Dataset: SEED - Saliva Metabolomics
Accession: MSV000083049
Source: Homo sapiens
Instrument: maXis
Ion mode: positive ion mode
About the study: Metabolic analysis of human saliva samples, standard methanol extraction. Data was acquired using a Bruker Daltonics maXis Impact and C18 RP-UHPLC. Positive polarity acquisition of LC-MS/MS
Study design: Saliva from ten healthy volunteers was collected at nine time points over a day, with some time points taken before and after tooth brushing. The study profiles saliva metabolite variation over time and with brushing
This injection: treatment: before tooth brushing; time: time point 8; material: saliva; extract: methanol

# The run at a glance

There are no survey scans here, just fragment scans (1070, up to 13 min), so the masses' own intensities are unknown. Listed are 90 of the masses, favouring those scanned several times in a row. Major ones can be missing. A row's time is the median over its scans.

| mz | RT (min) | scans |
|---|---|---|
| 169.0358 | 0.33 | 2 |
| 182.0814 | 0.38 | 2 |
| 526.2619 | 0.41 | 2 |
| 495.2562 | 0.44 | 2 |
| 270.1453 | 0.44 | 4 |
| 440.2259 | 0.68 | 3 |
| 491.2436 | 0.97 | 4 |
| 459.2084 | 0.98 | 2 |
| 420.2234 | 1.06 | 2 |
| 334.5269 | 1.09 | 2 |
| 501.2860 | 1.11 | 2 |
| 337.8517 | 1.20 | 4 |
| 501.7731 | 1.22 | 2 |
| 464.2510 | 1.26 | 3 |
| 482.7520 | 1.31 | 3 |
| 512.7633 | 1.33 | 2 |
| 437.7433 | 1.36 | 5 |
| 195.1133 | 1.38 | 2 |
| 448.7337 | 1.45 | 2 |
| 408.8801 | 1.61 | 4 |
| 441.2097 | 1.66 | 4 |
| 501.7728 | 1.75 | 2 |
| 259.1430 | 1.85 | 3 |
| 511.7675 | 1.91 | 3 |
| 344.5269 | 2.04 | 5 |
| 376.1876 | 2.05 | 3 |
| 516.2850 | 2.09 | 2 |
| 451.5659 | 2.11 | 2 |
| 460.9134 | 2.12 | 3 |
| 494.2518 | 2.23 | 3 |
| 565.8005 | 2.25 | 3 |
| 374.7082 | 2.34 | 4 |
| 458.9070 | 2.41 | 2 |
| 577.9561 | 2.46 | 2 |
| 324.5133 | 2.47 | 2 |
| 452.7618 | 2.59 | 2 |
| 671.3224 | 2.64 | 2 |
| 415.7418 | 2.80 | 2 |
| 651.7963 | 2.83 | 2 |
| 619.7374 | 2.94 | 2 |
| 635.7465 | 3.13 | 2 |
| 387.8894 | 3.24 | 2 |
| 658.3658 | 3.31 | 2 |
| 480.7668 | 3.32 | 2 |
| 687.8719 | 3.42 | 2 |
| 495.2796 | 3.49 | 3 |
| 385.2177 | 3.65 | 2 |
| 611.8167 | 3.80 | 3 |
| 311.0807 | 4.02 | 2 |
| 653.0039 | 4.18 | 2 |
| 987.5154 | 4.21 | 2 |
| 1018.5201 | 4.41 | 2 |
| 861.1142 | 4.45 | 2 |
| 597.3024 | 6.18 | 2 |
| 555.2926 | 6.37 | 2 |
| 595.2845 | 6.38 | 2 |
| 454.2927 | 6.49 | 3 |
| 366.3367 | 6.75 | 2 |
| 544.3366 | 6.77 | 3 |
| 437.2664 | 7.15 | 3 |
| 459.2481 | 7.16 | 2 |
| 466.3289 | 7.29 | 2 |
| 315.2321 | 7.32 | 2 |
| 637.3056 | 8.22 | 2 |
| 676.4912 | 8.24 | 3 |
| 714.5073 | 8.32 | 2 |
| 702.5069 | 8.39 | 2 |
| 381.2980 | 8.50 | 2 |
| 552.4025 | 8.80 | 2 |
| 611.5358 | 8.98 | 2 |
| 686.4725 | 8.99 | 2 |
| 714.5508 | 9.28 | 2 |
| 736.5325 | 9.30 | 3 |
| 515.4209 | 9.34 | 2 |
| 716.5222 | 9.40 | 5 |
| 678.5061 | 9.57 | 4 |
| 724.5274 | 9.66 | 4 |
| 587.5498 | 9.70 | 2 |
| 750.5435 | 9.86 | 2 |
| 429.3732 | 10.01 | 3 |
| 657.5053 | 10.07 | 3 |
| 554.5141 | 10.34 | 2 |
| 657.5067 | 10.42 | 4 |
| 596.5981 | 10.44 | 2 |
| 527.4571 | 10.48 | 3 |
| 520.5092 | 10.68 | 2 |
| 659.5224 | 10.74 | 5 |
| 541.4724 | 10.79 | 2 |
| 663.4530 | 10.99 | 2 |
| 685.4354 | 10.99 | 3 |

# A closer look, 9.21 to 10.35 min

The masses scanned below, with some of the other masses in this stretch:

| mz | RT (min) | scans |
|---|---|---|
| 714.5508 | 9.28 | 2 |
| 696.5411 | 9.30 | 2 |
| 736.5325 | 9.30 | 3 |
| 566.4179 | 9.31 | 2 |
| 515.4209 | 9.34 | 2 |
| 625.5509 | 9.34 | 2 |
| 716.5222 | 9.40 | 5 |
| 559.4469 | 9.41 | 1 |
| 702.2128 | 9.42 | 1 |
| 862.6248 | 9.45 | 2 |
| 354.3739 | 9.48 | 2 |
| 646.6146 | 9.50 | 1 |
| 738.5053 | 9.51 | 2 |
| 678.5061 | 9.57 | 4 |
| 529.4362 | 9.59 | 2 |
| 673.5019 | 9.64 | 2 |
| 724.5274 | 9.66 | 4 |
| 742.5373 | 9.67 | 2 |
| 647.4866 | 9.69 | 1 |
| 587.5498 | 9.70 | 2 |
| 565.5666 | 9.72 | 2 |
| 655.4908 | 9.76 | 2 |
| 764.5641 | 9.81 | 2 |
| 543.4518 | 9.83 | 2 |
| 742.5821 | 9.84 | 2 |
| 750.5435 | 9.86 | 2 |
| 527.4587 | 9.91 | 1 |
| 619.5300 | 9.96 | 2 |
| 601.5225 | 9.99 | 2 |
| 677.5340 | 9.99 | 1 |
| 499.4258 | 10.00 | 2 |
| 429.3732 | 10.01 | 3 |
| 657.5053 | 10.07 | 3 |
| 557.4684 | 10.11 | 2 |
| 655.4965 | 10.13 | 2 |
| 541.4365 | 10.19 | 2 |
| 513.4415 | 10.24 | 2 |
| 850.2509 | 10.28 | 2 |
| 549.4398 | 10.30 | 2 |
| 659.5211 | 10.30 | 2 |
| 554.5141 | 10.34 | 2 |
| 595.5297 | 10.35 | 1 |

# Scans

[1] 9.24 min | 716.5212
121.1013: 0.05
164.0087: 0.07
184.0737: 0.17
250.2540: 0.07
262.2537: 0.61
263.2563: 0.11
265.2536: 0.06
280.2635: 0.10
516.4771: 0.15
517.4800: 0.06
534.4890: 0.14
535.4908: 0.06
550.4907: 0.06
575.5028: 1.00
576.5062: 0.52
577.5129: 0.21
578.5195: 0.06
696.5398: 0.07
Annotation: Ion formula C39H75NO8P+; adduct and structure open. (p = 0.93). Class: Glycerophospholipids.
Annotated peaks:
  121.1013: C9H13+
  184.0737: C5H15NO4P+
  250.2540: C17H32N+
  262.2537: C18H32N+
  265.2536: C18H33O+
  280.2635: C18H34NO+
  516.4771: C34H62NO2+
  534.4890: C34H64NO3+
  575.5028: C37H67O4+

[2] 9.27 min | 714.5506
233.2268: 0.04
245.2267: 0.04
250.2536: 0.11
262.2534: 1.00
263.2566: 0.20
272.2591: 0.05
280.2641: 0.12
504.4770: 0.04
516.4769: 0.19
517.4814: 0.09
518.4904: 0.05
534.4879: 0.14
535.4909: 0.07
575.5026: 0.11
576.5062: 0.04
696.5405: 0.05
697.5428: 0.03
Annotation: Tentatively the lipid HexCer 34:2;O3 (C40H75NO9, [M+H]+). (p = 0.53).
Annotated peaks:
  233.2268: C17H29+
  250.2536: C17H32N+
  262.2534: C18H32N+
  272.2591: C16H34NO2+
  280.2641: C18H34NO+
  504.4770: C33H62NO2+
  516.4769: C34H62NO2+
  518.4904: C34H64NO2+
  534.4879: C34H64NO3+
  575.5026: C37H67O4+
  696.5405: C40H74NO8+ (H2O lost)

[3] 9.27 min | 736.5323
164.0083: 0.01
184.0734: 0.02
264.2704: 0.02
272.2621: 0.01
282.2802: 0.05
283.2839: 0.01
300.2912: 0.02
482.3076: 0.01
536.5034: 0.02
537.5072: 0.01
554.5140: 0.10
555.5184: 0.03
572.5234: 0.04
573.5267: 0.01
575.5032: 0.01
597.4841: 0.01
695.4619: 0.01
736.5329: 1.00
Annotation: Elutes with scan 2, and together they fit one molecule, C40H75NO9, as [M+H]+ there and [M+Na]+ here. From this scan alone: Tentatively the lipid PC O-34:6 (C42H74NO7P, [M+H]+). This scan alone may not settle the call. (p = 0.60).
Annotated peaks:
  184.0734: C5H15NO4P+
  264.2704: C18H34N+
  282.2802: C18H36NO+
  300.2912: C18H38NO2+
  536.5034: C34H66NO3+
  554.5140: C34H68NO4+
  575.5032: C37H67O4+
  736.5329: C42H75NO7P+ precursor

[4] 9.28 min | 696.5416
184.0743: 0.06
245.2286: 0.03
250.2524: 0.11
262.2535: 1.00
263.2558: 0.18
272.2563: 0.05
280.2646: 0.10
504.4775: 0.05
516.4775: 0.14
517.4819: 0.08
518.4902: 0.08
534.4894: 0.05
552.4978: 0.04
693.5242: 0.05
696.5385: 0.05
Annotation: Comes out with scan 2, and the two masses fit one molecule, C40H75NO9, as [M+H]+ there and [M+H-H2O]+ here. So this ion is probably C40H74NO8+.
Annotated peaks:
  250.2524: C17H32N+
  262.2535: C18H32N+
  280.2646: C18H34NO+
  504.4775: C33H62NO2+
  516.4775: C34H62NO2+
  517.4819: C31H65O5+
  518.4902: C34H64NO2+
  534.4894: C34H64NO3+
  696.5385: C40H74NO8+ precursor

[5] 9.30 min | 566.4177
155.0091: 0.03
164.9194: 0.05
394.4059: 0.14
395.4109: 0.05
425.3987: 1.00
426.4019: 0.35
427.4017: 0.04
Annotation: [M+H]+ of LPE 24:0, C29H60NO7P (rule-based lipid annotation). The spectrum gives chain length, not branching or attachment site.
Annotated peaks:
  394.4059: C26H52NO+
  425.3987: C27H53O3+

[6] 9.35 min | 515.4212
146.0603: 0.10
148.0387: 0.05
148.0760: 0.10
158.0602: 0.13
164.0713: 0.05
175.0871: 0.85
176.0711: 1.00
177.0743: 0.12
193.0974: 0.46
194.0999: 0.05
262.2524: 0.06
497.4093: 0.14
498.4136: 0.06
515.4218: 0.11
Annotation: Likely formula C32H54N2O3 ([M+H]+, ion C32H55N2O3+). (p = 0.99).
Annotated peaks:
  146.0603: C9H8NO+
  148.0387: C8H6NO2+
  148.0760: C9H10NO+
  158.0602: C10H8NO+
  164.0713: C9H10NO2+
  175.0871: C10H11N2O+
  176.0711: C10H10NO2+
  193.0974: C10H13N2O2+
  262.2524: C18H32N+
  497.4093: C32H53N2O2+ (H2O lost)
  515.4218: C32H55N2O3+ precursor
Candidates for C32H54N2O3 [M+H]+, with the chance of each:
  CCCCCCCCCCCCCCCCCCCCCC(=O)NCCc1c[nH]c2ccc(O)c(O)c12 (in silico), p=0.09
  CCCCCCCCCCCCCCCCCCCCCC(=O)NCCc1c[nH]c2cc(O)c(O)cc12 (in silico), p=0.04
  CCCCCCCCCCCCCCCCCCCCCC(=O)NCCC1C(=O)Nc2ccc(O)cc21 (in silico), p=0.03
  CCCCCCCCCCCCCCCCCCCCCC(=O)NCCc1c[nH]c2c(O)cc(O)cc12 (in silico), p=0.03
  not listed, p=0.81

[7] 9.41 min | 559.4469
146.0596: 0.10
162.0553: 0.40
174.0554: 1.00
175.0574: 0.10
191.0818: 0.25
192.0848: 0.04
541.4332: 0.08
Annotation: Likely formula C34H58N2O4 ([M+H]+, ion C34H59N2O4+). (p = 0.77).
Annotated peaks:
  146.0596: C9H8NO+
  162.0553: C9H8NO2+
  174.0554: C10H8NO2+
  191.0818: C10H11N2O2+
  541.4332: C34H57N2O3+ (H2O lost)
Candidates for C34H58N2O4 [M+H]+, with the chance of each:
  CCCCCCCCCCCCCCCCCCCCCCCC(=O)NCCC1(O)C(=O)Nc2ccc(O)cc21 (in silico), p=0.17
  not listed, p=0.83

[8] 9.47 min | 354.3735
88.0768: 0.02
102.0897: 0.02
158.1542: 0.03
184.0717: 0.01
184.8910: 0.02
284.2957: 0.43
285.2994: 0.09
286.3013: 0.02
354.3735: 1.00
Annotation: Likely formula C23H47NO ([M+H]+, ion C23H48NO+). (p = 0.99). Class: Fatty Acyls.
Annotated peaks:
  88.0768: C4H10NO+
  158.1542: C9H20NO+
  284.2957: C18H38NO+ (C5H10 lost)
  354.3735: C23H48NO+ precursor

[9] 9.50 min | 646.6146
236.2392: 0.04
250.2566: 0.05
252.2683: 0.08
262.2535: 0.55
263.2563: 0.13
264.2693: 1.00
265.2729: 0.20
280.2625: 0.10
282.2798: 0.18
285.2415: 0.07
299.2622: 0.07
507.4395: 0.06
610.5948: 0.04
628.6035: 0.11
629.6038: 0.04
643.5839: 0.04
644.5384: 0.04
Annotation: Fragments are those of a ceramide. Mass fits Cer 42:3;O2, C42H79NO3, as [M+H]+.
Annotated peaks:
  252.2683: C17H34N+
  262.2535: C18H32N+
  264.2693: C18H34N+
  280.2625: C18H34NO+
  282.2798: C18H36NO+
  285.2415: C17H33O3+
  610.5948: C42H76NO+ (2 H2O lost)
  628.6035: C42H78NO2+ (H2O lost)

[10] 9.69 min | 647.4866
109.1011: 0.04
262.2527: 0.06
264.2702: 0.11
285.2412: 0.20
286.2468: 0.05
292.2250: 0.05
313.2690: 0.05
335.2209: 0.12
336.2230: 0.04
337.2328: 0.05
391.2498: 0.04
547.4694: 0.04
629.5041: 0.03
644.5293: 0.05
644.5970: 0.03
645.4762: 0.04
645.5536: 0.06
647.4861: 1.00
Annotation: By mass alone: 109.1011 C8H13+. Formula: undetermined. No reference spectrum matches.

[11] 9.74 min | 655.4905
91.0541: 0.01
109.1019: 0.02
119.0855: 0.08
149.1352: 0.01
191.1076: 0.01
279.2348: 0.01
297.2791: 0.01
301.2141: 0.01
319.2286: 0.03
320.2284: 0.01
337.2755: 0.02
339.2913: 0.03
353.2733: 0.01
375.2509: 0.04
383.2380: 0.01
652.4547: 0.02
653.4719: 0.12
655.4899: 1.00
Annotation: Ion formula probably C39H68NaO6+. (p = 0.52).
Annotated peaks:
  91.0541: C7H7+
  109.1019: C8H13+
  119.0855: C9H11+
  191.1076: C12H15O2+
  297.2791: C19H37O2+
  319.2286: C20H31O3+
  337.2755: C21H37O3+
  339.2913: C21H39O3+
  383.2380: C19H36NaO6+
  655.4899: C39H68NaO6+ precursor

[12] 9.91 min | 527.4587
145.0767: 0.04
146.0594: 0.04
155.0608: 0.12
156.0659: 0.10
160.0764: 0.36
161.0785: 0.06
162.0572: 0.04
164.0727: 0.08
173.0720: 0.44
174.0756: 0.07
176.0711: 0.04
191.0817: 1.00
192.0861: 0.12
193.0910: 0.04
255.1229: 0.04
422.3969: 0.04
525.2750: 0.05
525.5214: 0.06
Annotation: By mass alone: 156.0659 C7H10NO3+. Formula candidates: C34H59N2O2+, score 0.32. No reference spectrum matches.

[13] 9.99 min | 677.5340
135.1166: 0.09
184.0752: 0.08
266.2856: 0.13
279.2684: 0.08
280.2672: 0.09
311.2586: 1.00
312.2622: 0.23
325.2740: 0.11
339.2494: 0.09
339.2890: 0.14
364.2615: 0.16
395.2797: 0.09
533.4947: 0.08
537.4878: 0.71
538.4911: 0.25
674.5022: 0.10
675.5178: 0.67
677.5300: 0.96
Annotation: By mass alone: 135.1166 C10H15+. Formula: undetermined. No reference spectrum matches.

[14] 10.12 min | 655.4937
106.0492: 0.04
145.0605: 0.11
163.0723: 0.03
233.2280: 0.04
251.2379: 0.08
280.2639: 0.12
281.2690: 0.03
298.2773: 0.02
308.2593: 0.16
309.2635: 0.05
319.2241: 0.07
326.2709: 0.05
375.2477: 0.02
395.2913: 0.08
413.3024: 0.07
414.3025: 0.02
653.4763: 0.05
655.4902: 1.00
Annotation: By mass alone: 145.0605 C5H9N2O3+, 106.0492 C3H8NO3+. Formula: undetermined. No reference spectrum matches.

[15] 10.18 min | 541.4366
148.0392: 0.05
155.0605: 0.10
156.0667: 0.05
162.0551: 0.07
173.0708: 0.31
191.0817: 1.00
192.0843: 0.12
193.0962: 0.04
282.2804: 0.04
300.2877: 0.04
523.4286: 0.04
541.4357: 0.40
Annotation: Formula candidates: C34H57N2O3+, score 0.88. Top candidate: [M+H]+ of C34H56N2O3. Under C34H57N2O3+: fragment formulas: 300.2877 C18H38NO2+, 282.2804 C18H36NO+, 191.0817 C10H11N2O2+, 173.0708 C10H9N2O+, 162.0551 C9H8NO2+, 155.0605 C10H7N2+, 148.0392 C8H6NO2+. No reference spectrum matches.

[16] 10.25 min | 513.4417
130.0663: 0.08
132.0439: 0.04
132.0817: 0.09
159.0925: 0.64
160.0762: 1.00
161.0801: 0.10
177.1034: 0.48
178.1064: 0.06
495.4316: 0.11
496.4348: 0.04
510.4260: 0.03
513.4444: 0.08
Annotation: Likely N-[2-(5-hydroxy-1H-indol-3-yl)ethyl]tricosanamide, CCCCCCCCCCCCCCCCCCCCCCC(=O)NCCc1c[nH]c2ccc(O)cc12 or a close isomer (C33H56N2O2, [M+H]+). (p = 0.73). Class: Indoles and derivatives.
Annotated peaks:
  132.0817: C9H10N+
  159.0925: C10H11N2+
  160.0762: C10H10NO+
  177.1034: C10H13N2O+
  495.4316: C33H55N2O+ (H2O lost)
  513.4444: C33H57N2O2+ precursor

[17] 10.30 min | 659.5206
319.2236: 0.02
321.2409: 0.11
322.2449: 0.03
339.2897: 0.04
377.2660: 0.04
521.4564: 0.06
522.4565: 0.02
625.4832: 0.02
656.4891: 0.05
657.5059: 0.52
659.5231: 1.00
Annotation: Ion formula C39H72NaO6+; adduct and structure open.

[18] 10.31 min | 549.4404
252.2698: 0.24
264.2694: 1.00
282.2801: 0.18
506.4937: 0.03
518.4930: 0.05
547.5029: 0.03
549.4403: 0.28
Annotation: Likely N-lignoceroyl-5-hydroxytryptamide, CCCCCCCCCCCCCCCCCCCCCCCC(=O)NCCc1c[nH]c2ccc(O)cc12 or a close isomer (C34H58N2O2, [M+Na]+). Another ion of the same compound would help confirm this. (p = 0.73).
Annotated peaks:
  252.2698: C17H34N+
  264.2694: C18H34N+
  282.2801: C18H36NO+
  549.4403: C34H58N2NaO2+ precursor

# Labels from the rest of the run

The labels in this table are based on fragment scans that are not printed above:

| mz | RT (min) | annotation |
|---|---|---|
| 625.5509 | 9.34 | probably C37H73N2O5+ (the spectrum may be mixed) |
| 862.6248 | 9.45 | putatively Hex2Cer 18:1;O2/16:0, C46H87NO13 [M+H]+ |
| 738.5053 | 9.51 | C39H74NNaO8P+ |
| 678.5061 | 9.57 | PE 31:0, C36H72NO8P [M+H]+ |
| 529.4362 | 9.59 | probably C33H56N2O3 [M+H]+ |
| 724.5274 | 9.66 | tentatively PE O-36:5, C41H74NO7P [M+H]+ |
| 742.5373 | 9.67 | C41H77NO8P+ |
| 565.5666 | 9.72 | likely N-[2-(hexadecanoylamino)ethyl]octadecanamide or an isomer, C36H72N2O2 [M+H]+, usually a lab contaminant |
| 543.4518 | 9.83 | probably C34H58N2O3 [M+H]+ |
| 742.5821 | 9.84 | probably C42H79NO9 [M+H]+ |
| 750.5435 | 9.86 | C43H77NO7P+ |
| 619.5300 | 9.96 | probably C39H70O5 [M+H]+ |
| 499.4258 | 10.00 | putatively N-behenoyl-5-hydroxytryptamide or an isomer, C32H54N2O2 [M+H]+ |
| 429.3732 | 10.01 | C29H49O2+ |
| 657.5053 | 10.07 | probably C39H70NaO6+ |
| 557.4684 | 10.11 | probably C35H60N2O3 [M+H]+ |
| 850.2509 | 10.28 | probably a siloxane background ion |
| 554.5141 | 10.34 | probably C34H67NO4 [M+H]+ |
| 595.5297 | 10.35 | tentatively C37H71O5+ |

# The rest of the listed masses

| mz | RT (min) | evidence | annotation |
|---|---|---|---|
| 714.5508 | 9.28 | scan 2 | tentatively HexCer 34:2;O3, C40H75NO9 [M+H]+ |
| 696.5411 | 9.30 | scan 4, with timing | probably [M+H-H2O]+ of the molecule that gives 714.5508 (tentatively HexCer 34:2;O3) |
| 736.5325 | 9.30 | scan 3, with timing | tentatively PC O-34:6, C42H74NO7P [M+H]+, though it may just be [M+Na]+ of the molecule that gives 714.5508 (tentatively HexCer 34:2;O3) |
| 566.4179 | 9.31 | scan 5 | LPE 24:0, C29H60NO7P [M+H]+ |
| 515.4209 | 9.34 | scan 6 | probably C32H54N2O3 [M+H]+ |
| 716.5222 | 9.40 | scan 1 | C39H75NO8P+ |
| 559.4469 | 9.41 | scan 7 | probably C34H58N2O4 [M+H]+ |
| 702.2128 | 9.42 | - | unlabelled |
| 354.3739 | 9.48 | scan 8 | probably C23H47NO [M+H]+ |
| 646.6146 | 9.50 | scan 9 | Cer 42:3;O2, C42H79NO3 [M+H]+ |
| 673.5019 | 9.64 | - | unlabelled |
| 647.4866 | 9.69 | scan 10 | unlabelled |
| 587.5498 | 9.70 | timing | probably [M+Na]+ of the molecule that gives 565.5666 (likely N-[2-(hexadecanoylamino)ethyl]octadecanamide or an isomer), usually a lab contaminant |
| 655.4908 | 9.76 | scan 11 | tentatively C39H68NaO6+ |
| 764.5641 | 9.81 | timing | probably [M+Na]+ of the molecule that gives 742.5821 (C42H79NO9) |
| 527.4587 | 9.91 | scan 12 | unlabelled |
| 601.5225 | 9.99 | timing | probably [M+H-H2O]+ of the molecule that gives 619.5300 (C39H70O5) |
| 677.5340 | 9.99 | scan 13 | unlabelled |
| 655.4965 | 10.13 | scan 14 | unlabelled |
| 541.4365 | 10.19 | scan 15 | unlabelled |
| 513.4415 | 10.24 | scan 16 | likely N-[2-(5-hydroxy-1H-indol-3-yl)ethyl]tricosanamide or an isomer, C33H56N2O2 [M+H]+ |
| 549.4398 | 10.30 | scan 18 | likely N-lignoceroyl-5-hydroxytryptamide or an isomer, C34H58N2O2 [M+Na]+ |
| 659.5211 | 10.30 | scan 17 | probably C39H72NaO6+ |

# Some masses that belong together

- At 9.28 min, 2 masses probably come from one molecule, tentatively HexCer 34:2;O3 (C40H75NO9): 714.5508 [M+H]+ and 696.5411 [M+H-H2O]+.
- At 9.72 min, 2 masses probably come from one molecule, likely N-[2-(hexadecanoylamino)ethyl]octadecanamide or an isomer (C36H72N2O2), usually a lab contaminant: 565.5666 [M+H]+ and 587.5498 [M+Na]+.
- At 9.84 min, 2 masses probably come from one molecule, C42H79NO9: 742.5821 [M+H]+ and 764.5641 [M+Na]+.
- At 9.96 min, 2 masses probably come from one molecule, C39H70O5: 619.5300 [M+H]+ and 601.5225 [M+H-H2O]+.